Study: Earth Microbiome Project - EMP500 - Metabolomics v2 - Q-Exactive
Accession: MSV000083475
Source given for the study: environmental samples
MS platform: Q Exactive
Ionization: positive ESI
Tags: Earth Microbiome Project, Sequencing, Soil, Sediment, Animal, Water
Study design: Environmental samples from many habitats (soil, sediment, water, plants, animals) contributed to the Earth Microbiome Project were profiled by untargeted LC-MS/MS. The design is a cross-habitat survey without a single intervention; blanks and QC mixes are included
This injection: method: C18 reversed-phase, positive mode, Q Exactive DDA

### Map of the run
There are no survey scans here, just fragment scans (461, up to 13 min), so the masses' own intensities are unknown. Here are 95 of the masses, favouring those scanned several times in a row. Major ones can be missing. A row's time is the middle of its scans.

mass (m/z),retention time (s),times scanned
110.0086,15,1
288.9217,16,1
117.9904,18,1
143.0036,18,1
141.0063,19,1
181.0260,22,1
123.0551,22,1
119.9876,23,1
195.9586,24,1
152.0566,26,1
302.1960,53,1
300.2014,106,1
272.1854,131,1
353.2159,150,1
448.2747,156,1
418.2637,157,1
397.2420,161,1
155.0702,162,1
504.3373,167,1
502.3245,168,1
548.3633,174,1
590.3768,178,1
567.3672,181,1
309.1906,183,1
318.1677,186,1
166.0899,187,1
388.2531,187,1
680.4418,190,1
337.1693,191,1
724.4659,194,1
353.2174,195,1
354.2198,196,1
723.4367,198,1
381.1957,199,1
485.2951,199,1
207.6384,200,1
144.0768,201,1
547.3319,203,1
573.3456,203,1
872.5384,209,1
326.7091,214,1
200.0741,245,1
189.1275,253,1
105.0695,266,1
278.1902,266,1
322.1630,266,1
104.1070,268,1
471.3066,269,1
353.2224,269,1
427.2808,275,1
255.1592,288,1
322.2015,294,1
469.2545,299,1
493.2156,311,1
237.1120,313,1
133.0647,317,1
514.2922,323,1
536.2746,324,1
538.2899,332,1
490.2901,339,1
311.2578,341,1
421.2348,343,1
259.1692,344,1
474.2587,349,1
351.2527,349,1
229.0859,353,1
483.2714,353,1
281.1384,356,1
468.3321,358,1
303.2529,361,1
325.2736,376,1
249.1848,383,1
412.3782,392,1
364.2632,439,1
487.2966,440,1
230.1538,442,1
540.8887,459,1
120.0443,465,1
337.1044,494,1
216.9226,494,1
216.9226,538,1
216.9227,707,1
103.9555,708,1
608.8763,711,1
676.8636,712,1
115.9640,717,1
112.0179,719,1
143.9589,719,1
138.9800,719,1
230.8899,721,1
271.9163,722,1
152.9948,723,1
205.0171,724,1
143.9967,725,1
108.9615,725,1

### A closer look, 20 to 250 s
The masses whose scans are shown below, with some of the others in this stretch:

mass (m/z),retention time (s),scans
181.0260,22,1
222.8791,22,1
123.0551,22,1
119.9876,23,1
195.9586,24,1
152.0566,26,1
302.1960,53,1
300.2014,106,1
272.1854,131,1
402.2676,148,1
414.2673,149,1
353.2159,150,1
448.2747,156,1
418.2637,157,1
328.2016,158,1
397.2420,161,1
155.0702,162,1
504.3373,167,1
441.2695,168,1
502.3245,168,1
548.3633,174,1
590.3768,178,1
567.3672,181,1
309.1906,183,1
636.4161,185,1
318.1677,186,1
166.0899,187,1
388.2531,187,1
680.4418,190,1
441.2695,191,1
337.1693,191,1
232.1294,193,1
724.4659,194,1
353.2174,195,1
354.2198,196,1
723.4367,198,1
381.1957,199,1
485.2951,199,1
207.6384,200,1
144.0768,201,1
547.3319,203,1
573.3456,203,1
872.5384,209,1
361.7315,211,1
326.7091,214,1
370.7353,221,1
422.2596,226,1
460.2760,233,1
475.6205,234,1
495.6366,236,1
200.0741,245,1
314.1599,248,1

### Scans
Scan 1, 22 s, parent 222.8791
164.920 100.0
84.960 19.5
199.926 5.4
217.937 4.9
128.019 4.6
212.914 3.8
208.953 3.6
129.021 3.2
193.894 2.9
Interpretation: Reads as inorganic or metal-containing ion.

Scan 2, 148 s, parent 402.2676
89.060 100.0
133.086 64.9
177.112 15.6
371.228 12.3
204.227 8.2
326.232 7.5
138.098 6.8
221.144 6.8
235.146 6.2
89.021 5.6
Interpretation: C17H40NO9+; most likely C17H36O9 as [M+NH4]+. No structure assigned. Class: Organooxygen compounds.
Peak assignments:
- 89.060 = C4H9O2+
- 133.086 = C6H13O3+
- 177.112 = C8H17O4+
- 371.228 = C16H35O9+ (loss of CH5N)
Ranked candidates for C17H36O9 [M+NH4]+:
- COCCOCCOCCOCCOCCOCCOCCOCCO (0.23)
- OCCOCCOCCOCCCOCCOCCOCCOCCO (in silico) (0.06)
- OCCOCCOCCCOCCOCCOCCOCCOCCO (in silico) (0.03)
- other (0.68)

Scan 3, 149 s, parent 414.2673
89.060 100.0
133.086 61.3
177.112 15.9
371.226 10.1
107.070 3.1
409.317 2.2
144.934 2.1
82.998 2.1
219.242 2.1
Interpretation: The ion is C18H40NO9+. Class: Organooxygen compounds.
Peak assignments:
- 89.060 = C4H9O2+
- 133.086 = C6H13O3+
- 177.112 = C8H17O4+
Ranked candidates:
- C=COCCOCCOCCOCCOCCOCCOCCOCCO as [M+NH4]+ (0.45)
- NCCOCCOCCOCCOCCOCCOCCOCCOCCO as [M+H]+ (0.21)
- CCCC(=O)OCCOCCOCCOCCOCCOCCOCCO as [M+NH4]+ (0.04)
- other (0.30)

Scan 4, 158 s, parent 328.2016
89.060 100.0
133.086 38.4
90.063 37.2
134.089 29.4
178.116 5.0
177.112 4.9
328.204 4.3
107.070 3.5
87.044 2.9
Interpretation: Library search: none. Formula: undetermined. Small ions: 133.086 C6H13O3+, 89.060 C4H9O2+. Often a marker: 133.086 (polyethylene glycol unit), 89.060 (polyethylene glycol unit); isomers are possible.

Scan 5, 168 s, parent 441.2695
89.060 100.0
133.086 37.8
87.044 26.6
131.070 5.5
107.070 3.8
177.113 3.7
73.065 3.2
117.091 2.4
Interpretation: The ion is C20H41O10+. Class: Organooxygen compounds.
Peak assignments:
- 87.044 = C4H7O2+
- 89.060 = C4H9O2+
- 131.070 = C6H11O3+
- 133.086 = C6H13O3+
Ranked candidates:
- decaethylene glycol, OCCOCCOCCOCCOCCOCCOCCOCCOCCOCCO as [M+H-H2O]+ (0.20)
- CCOCCOCCOCCOCCOCCOCCOCCOCCC(=O)OC as [M+H]+ (0.10)
- C=COCCOCCOCCOCCOCCOCCOCCOCCOCCO as [M+H]+ (in silico) (0.07)
- 1,4,7,10,13,16,19,22,25,28-decaoxacyclotriacontane, C1COCCOCCOCCOCCOCCOCCOCCOCCOCCO1 as [M+H]+ (0.05)
- other (0.58)

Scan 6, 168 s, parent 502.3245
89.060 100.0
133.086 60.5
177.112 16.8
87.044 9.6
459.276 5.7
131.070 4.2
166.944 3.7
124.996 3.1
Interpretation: The ion is C22H48NO11+.
Peak assignments:
- 87.044 = C4H7O2+
- 89.060 = C4H9O2+
- 131.070 = C6H11O3+
- 133.086 = C6H13O3+
- 177.112 = C8H17O4+
Ranked candidates:
- NCCOCCOCCOCCOCCOCCOCCOCCOCCOCCOCCO as [M+H]+ (0.14)
- C=COCCOCCOCCOCCOCCOCCOCCOCCOCCOCCO as [M+NH4]+ (0.14)
- 1,4,7,10,13,16,19,22,25,28,31-undecaoxacyclotritriacontane, C1COCCOCCOCCOCCOCCOCCOCCOCCOCCOCCO1 as [M+NH4]+ (0.06)
- CC(C)(C)OC(=O)COCCOCCOCCOCCOCCOCCOCCOCCO as [M+NH4]+ (0.03)
- other (0.63)

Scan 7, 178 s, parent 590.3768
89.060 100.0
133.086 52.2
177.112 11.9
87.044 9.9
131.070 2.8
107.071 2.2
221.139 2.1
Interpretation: C26H56NO13+; most likely C26H52O13 as [M+NH4]+. No structure assigned. A better scan would help confirm this.
Peak assignments:
- 87.044 = C4H7O2+
- 89.060 = C4H9O2+
- 133.086 = C6H13O3+
- 177.112 = C8H17O4+
Ranked candidates:
- CC(C)(C)OC(=O)COCCOCCOCCOCCOCCOCCOCCOCCOCCOCCO as [M+NH4]+ (0.13)
- NCCOCCOCCOCCOCCOCCOCCOCCOCCOCCOCCOCCOCCO as [M+H]+ (0.05)
- CCOCCOCCOCCOCCOCCOCCOCCOCCOCCOCCOCCC(=O)OC as [M+NH4]+ (0.04)
- OCCOCCOCCOCCOCCOCCNCCOCCOCCOCCOCCOCCOCCO as [M+H]+ (0.03)
- C1COCCOCCOCCOCCOCCOCCOCCOCCOCCOCCOCCOCCO1 as [M+NH4]+ (0.03)
- other (0.72)

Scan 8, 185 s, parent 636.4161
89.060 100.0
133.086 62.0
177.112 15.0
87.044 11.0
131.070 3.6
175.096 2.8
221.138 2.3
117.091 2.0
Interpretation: C28H62NO14+; most likely C28H58O14 as [M+NH4]+. No structure assigned.
Peak assignments:
- 87.044 = C4H7O2+
- 89.060 = C4H9O2+
- 133.086 = C6H13O3+
- 177.112 = C8H17O4+
Ranked candidates for C28H58O14 [M+NH4]+:
- CCOCCOCCOCCOCCOCCOCCOCCOCCOCCOCCOCCOCCOCCO (0.19)
- OCCOCCOCCOCCOCCOCCOCCCCOCCOCCOCCOCCOCCOCCO (in silico) (0.13)
- other (0.68)

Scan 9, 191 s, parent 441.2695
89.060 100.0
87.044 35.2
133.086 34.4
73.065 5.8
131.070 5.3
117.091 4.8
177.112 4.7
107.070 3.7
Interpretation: The ion is C20H41O10+. Class: Organooxygen compounds.
Peak assignments:
- 73.065 = C4H9O+
- 87.044 = C4H7O2+
- 89.060 = C4H9O2+
- 117.091 = C6H13O2+
- 131.070 = C6H11O3+
- 133.086 = C6H13O3+
- 177.112 = C8H17O4+
Ranked candidates:
- decaethylene glycol, OCCOCCOCCOCCOCCOCCOCCOCCOCCOCCO as [M+H-H2O]+ (0.20)
- CCOCCOCCOCCOCCOCCOCCOCCOCCC(=O)OC as [M+H]+ (0.10)
- C=COCCOCCOCCOCCOCCOCCOCCOCCOCCO as [M+H]+ (in silico) (0.07)
- 1,4,7,10,13,16,19,22,25,28-decaoxacyclotriacontane, C1COCCOCCOCCOCCOCCOCCOCCOCCOCCO1 as [M+H]+ (0.05)
- other (0.58)

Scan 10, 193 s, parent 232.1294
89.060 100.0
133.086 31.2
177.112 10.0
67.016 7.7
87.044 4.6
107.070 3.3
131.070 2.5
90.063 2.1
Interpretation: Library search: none. Formula: undetermined. Small ions: 133.086 C6H13O3+, 89.060 C4H9O2+. Often a marker: 133.086 (polyethylene glycol unit), 89.060 (polyethylene glycol unit); isomers are possible.

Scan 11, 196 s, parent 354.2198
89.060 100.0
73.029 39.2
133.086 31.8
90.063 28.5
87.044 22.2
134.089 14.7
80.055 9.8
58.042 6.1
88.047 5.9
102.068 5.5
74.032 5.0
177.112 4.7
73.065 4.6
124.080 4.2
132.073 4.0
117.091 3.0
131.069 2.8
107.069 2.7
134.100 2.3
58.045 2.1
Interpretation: The ion is C16H33O8+. The selected precursor is its M+1 isotope peak.

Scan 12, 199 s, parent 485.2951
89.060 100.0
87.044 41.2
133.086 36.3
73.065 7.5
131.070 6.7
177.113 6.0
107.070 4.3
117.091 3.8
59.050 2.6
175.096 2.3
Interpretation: The ion is C22H45O11+.
Peak assignments:
- 73.065 = C4H9O+
- 87.044 = C4H7O2+
- 89.060 = C4H9O2+
- 107.070 = C4H11O3+
- 131.070 = C6H11O3+
- 133.086 = C6H13O3+
- 177.113 = C8H17O4+

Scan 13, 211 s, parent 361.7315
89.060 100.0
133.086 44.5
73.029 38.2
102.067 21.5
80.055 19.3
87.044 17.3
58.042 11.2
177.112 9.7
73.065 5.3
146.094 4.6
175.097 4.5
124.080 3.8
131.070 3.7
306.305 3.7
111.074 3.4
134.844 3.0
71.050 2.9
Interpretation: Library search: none. Formula: undetermined. Small ions: 133.086 C6H13O3+, 89.060 C4H9O2+, 87.044 C4H7O2+, 73.065 C4H9O+, 73.029 C3H5O2+. Often a marker: 133.086 (polyethylene glycol unit), 89.060 (polyethylene glycol unit); isomers are possible.

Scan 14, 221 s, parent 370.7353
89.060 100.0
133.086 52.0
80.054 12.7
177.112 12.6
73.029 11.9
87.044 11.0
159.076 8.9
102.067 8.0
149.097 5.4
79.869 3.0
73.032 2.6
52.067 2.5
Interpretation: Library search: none. Formula: undetermined. Small ions: 159.076 C6H11N2O3+, 149.097 C10H13O+, 133.086 C6H13O3+, 89.060 C4H9O2+, 87.044 C4H7O2+, 73.029 C3H5O2+. Often a marker: 133.086 (polyethylene glycol unit), 89.060 (polyethylene glycol unit); isomers are possible.

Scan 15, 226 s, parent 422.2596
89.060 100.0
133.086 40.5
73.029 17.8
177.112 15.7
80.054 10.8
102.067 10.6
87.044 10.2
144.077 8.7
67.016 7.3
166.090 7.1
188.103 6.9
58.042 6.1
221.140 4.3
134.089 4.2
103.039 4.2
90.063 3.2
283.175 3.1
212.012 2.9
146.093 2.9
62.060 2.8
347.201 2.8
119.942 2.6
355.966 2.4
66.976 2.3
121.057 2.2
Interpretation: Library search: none. Formula: undetermined. Small ions: 144.077 C5H10N3O2+, 133.086 C6H13O3+, 89.060 C4H9O2+, 87.044 C4H7O2+, 73.029 C3H5O2+. Often a marker: 133.086 (polyethylene glycol unit), 89.060 (polyethylene glycol unit); isomers are possible.

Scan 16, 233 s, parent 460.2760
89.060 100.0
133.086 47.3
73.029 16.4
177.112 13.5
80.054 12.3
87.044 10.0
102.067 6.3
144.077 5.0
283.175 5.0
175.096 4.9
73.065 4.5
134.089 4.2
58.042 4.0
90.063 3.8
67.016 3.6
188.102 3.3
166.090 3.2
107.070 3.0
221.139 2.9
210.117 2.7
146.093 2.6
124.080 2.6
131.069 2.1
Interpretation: C19H42NO11+; most likely C19H38O11 as [M+NH4]+. No structure assigned. Class: Carboxylic acids and derivatives.
Peak assignments:
- 73.029 = C3H5O2+
- 73.065 = C4H9O+
- 87.044 = C4H7O2+
- 89.060 = C4H9O2+
- 133.086 = C6H13O3+
- 175.096 = C8H15O4+
- 177.112 = C8H17O4+
- 283.175 = C12H27O7+
Ranked candidates for C19H38O11 [M+NH4]+:
- O=COCCOCCOCCOCCOCCOCCOCCOCCOCCO (in silico) (0.21)
- other (0.79)

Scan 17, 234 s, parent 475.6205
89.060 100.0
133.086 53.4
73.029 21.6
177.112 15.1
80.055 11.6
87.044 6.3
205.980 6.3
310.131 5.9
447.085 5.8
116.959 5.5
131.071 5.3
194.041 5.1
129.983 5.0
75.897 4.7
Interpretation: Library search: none. Formula: undetermined. Small ions: 133.086 C6H13O3+, 89.060 C4H9O2+, 87.044 C4H7O2+, 73.029 C3H5O2+. Often a marker: 133.086 (polyethylene glycol unit), 89.060 (polyethylene glycol unit); isomers are possible.

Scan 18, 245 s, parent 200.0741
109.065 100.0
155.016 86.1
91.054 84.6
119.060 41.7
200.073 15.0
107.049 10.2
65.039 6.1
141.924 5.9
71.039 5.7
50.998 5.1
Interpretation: The ion is C9H14NO2S+. Class: Benzene and substituted derivatives.
Peak assignments:
- 65.039 = C5H5+
- 91.054 = C7H7+
- 107.049 = C7H7O+ (loss of C2H7NOS)
- 109.065 = C7H9O+ (loss of C2H5NOS)
- 155.016 = C7H7O2S+ (loss of C2H7N)
- 200.073 = C9H14NO2S+ (precursor)

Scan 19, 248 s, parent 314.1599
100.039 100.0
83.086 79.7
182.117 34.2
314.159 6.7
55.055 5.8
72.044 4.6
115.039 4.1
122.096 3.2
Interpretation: Formula only (level 4): ion C15H24NO6+; adduct uncertain.
Peak assignments:
- 55.055 = C4H7+
- 72.044 = C3H6NO+
- 83.086 = C6H11+
- 100.039 = C4H6NO2+
- 115.039 = C5H7O3+
- 182.117 = C10H16NO2+
- 314.159 = C15H24NO6+ (precursor)

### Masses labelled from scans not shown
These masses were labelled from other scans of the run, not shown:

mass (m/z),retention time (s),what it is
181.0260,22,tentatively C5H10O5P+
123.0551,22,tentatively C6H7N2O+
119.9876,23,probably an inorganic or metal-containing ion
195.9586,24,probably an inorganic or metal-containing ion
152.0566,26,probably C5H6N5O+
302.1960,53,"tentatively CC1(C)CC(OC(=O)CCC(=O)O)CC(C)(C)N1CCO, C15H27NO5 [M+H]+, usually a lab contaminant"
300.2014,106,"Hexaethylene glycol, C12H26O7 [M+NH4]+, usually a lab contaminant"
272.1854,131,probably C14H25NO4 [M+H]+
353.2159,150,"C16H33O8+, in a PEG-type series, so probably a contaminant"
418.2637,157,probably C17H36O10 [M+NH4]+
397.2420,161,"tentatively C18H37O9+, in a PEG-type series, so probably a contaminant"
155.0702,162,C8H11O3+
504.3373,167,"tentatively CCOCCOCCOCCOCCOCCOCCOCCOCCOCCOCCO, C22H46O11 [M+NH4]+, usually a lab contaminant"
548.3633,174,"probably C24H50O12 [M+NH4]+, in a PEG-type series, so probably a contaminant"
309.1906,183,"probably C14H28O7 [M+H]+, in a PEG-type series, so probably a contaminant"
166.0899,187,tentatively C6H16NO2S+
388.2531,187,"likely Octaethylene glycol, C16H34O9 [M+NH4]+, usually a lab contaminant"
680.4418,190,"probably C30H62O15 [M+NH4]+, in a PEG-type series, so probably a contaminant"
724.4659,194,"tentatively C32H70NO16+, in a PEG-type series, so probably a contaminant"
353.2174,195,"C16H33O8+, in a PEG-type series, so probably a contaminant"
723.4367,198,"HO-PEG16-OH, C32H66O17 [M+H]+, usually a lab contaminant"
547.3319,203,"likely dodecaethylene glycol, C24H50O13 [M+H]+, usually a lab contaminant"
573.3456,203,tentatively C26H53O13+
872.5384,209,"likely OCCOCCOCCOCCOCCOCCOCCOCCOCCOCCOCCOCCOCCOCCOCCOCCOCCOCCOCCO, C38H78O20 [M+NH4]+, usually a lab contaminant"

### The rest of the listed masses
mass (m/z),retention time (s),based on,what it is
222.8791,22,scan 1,probably an inorganic or metal-containing ion
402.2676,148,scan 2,probably C17H36O9 [M+NH4]+
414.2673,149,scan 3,C18H40NO9+
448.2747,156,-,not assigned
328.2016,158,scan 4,not assigned
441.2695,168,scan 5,"C20H41O10+, in a PEG-type series, so probably a contaminant"
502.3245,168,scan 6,C22H48NO11+
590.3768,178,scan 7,probably C26H52O13 [M+NH4]+
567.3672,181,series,"probably a PEG-type polymer or detergent, in a series with steps of C2H4O"
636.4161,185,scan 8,"probably C28H58O14 [M+NH4]+, in a PEG-type series, so probably a contaminant"
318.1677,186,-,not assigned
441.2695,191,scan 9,"C20H41O10+, in a PEG-type series, so probably a contaminant"
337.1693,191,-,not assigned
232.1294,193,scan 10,not assigned
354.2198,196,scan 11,perhaps an isotope peak of C16H33O8+
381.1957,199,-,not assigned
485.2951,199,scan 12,"C22H45O11+, in a PEG-type series, so probably a contaminant"
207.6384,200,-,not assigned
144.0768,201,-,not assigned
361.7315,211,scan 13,not assigned
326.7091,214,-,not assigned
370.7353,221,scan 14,not assigned
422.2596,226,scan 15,not assigned
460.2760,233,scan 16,probably C19H38O11 [M+NH4]+
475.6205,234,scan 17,not assigned
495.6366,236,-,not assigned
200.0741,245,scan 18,C9H14NO2S+
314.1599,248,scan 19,C15H24NO6+